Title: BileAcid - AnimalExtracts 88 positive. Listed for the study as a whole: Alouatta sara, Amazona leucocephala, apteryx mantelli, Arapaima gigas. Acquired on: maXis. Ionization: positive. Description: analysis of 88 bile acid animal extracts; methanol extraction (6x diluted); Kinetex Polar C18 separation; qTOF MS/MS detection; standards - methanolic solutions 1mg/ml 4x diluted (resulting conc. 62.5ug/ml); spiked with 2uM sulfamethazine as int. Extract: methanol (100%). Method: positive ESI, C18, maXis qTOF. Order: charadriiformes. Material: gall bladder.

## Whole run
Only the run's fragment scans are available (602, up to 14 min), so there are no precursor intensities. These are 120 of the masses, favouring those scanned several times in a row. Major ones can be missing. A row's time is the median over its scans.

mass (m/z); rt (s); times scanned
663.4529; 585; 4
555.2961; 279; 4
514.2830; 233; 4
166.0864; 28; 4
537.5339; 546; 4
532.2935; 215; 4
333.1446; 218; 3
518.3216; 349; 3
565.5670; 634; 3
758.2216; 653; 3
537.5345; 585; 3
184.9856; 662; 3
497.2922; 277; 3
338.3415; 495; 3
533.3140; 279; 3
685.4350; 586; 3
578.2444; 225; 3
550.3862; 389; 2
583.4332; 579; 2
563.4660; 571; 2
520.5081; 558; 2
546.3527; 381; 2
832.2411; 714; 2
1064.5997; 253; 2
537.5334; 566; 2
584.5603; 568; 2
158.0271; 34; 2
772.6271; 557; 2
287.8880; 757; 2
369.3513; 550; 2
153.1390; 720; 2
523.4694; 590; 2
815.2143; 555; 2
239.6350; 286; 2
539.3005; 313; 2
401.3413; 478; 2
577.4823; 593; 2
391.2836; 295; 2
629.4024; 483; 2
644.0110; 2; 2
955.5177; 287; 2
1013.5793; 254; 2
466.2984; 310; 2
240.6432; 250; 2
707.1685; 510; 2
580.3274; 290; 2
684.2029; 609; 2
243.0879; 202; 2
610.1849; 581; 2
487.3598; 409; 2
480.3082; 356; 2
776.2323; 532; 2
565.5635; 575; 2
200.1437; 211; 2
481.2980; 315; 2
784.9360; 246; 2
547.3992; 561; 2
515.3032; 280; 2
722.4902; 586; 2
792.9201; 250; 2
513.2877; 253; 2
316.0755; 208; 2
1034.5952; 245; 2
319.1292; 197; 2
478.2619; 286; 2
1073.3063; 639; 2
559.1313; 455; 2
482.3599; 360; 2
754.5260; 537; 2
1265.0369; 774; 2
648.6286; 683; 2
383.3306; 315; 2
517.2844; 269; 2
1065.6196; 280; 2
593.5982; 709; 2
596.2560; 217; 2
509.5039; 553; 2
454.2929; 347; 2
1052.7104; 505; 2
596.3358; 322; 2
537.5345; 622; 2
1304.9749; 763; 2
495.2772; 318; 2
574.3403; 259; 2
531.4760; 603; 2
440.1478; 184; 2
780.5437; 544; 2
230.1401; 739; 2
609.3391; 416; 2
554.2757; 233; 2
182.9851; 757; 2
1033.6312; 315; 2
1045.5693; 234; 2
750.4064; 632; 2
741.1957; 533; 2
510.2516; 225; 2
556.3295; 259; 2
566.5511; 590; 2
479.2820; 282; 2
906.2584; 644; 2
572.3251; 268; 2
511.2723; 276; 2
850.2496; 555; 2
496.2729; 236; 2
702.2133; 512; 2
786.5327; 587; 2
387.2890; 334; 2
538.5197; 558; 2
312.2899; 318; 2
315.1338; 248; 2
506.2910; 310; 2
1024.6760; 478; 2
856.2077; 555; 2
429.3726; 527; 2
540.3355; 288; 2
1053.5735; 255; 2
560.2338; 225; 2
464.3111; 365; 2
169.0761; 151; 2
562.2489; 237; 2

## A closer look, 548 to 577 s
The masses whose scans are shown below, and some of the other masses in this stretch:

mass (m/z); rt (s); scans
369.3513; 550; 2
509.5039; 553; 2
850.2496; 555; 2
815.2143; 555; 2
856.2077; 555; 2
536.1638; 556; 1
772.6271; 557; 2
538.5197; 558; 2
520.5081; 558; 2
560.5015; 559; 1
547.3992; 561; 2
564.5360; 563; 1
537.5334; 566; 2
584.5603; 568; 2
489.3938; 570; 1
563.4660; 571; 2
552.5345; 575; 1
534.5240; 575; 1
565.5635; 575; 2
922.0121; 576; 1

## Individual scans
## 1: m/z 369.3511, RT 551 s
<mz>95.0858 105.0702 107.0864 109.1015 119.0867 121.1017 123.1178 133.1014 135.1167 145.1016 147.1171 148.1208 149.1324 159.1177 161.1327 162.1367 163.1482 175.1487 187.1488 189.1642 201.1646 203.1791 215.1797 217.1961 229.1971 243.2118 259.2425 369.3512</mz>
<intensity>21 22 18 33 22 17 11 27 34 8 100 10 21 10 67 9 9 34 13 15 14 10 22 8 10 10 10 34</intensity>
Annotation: Likely formula C27H48O2 ([M+H-2H2O]+, ion C27H45+). Likely class: Steroids and steroid derivatives.
Possible structures for C27H48O2 [M+H-2H2O]+ (probability):
- 5-beta-cholestan-3-beta,6-beta-diol, CC(C)CCCC(C)C1CCC2C3CC(O)C4CC(O)CCC4(C)C3CCC12C: 0.13
- CC(C)CCCC(C)C1CCC2C3CCC4CC(O)CC(O)C4(C)C3CCC12C: 0.06
- 5beta-cholestane-3alpha,7alpha-diol, CC(C)CCCC(C)C1CCC2C3C(O)CC4CC(O)CCC4(C)C3CCC12C: 0.05
- 5alpha-Hydroxycholesterol, CC(C)CCCC(C)C1CCC2C3CCC4(O)CC(O)CCC4(C)C3CCC12C: 0.05
- none of these: 0.71
Peaks:
- 95.0858: C7H11+
- 105.0702: C8H9+
- 107.0864: C8H11+
- 109.1015: C8H13+
- 121.1017: C9H13+
- 133.1014: C10H13+
- 135.1167: C10H15+
- 145.1016: C11H13+
- 147.1171: C11H15+
- 149.1324: C11H17+
- 159.1177: C12H15+
- 161.1327: C12H17+
- 163.1482: C12H19+
- 175.1487: C13H19+ (C14H26 lost)
- 187.1488: C14H19+ (C13H26 lost)
- 189.1642: C14H21+ (C13H24 lost)
- 201.1646: C15H21+ (C12H24 lost)
- 203.1791: C15H23+ (C12H22 lost)
- 215.1797: C16H23+ (C11H22 lost)
- 259.2425: C19H31+ (C8H14 lost)
- 369.3512: C27H45+ (precursor)

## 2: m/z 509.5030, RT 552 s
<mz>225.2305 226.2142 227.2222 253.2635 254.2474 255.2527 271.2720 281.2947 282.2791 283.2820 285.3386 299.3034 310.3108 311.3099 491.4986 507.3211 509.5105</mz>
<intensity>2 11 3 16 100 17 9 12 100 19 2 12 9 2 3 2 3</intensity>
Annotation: Ranked ion formulas (unconfirmed): C32H65N2O2+ 0.37.

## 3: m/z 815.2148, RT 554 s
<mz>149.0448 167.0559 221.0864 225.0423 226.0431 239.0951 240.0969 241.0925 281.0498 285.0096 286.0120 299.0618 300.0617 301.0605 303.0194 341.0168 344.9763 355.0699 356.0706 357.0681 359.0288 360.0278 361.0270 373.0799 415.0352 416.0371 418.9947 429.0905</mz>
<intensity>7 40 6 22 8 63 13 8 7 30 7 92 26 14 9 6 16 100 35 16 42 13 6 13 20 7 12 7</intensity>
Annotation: Likely siloxane background ion.

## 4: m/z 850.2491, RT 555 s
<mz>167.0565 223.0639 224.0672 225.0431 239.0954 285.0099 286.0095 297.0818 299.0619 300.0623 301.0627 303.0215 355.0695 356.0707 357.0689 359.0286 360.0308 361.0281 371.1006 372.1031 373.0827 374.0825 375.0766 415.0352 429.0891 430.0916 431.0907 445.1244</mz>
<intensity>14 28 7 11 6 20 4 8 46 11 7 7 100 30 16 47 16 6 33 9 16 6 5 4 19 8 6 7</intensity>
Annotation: Likely siloxane background ion.

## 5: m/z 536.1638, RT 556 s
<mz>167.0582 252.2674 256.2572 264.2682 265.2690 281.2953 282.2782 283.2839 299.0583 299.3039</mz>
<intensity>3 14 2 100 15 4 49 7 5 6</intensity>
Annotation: Likely siloxane background ion. A better scan would help confirm this.

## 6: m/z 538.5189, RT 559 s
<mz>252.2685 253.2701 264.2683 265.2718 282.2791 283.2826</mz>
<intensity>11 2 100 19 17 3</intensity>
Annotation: Lipid: Cer 18:1;O2/16:0 (C34H67NO3, [M+H]+).
Peaks:
- 252.2685: C17H34N+
- 264.2683: C18H34N+
- 282.2791: C18H36NO+

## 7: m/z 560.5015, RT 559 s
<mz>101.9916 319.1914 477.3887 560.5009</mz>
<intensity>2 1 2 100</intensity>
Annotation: Appears at about the same time as scan 6, and the two masses fit one molecule, C34H67NO3, as [M+H]+ there and [M+Na]+ here. That would make the ion C34H67NNaO3+.

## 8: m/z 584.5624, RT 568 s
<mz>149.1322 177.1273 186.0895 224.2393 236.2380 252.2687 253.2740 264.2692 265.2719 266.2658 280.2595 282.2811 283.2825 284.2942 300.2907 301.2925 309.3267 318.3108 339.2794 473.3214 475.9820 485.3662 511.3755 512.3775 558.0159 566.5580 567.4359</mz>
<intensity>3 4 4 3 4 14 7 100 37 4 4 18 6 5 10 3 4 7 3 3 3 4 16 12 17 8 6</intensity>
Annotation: Tentative composition C36H74NO4+.
Peaks:
- 236.2380: C16H30N+
- 252.2687: C17H34N+
- 264.2692: C18H34N+
- 284.2942: C18H38NO+

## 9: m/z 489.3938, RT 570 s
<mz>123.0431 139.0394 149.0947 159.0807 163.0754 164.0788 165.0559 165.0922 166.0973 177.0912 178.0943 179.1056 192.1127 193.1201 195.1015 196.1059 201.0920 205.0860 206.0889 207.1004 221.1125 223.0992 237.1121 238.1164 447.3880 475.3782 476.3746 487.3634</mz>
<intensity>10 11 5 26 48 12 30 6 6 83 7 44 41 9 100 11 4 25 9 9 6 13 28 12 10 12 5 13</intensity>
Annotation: Ranked ion formulas (unconfirmed): C31H53O4+ 0.73. Top candidate: [M+H]+ of C31H52O4. Under C31H53O4+: fragment formulas: 475.3782 C30H51O4+, 237.1121 C13H17O4+, 205.0860 C12H13O3+, 195.1015 C11H15O3+, 179.1056 C11H15O2+, 177.0912 C11H13O2+, 163.0754 C10H11O2+, 159.0807 C11H11O+, 139.0394 C7H7O3+, 123.0431 C7H7O2+.

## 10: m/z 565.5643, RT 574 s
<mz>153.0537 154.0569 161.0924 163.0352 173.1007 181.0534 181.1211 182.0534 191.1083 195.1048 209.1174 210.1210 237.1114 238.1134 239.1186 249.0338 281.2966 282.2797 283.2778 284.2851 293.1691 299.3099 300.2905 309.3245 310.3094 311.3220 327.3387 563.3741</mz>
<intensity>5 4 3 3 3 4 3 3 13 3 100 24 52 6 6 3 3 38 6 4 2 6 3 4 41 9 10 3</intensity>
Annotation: Composition C36H73N2O2+; not identified further. A better scan would help confirm this. Much of the strong signal is not assigned to this ion.

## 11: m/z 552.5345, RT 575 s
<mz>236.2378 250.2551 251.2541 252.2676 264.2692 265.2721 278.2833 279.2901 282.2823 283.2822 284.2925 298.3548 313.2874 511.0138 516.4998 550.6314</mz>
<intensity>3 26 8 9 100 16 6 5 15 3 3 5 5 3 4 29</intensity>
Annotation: Tentative composition C35H70NO3+. This spectrum alone may not be enough to confirm it.
Peaks:
- 252.2676: C17H34N+
- 264.2692: C18H34N+
- 278.2833: C19H36N+

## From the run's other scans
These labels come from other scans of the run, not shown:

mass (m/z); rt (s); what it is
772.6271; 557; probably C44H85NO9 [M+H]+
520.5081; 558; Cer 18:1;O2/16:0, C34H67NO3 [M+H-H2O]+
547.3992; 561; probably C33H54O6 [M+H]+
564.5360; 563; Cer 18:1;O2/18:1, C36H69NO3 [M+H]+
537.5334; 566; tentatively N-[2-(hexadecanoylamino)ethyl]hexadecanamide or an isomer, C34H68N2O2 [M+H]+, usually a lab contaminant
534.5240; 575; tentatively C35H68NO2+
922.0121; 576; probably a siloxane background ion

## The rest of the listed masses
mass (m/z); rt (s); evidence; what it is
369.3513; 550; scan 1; probably C27H48O2 [M+H-2H2O]+
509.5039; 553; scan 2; unlabelled
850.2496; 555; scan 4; probably a siloxane background ion
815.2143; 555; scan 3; probably a siloxane background ion
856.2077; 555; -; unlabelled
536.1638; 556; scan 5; probably a siloxane background ion
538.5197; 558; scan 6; Cer 18:1;O2/16:0, C34H67NO3 [M+H]+
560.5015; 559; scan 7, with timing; probably [M+Na]+ of the molecule that gives 538.5197 (Cer 18:1;O2/16:0)
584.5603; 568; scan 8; tentatively C36H74NO4+
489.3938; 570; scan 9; unlabelled
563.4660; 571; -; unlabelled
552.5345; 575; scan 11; tentatively C35H70NO3+
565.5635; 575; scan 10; probably C36H73N2O2+ (the spectrum may be mixed)

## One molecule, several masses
- At 558 s, 2 masses probably come from one molecule, Cer 18:1;O2/16:0 (C34H67NO3): 538.5197 [M+H]+ and 560.5015 [M+Na]+.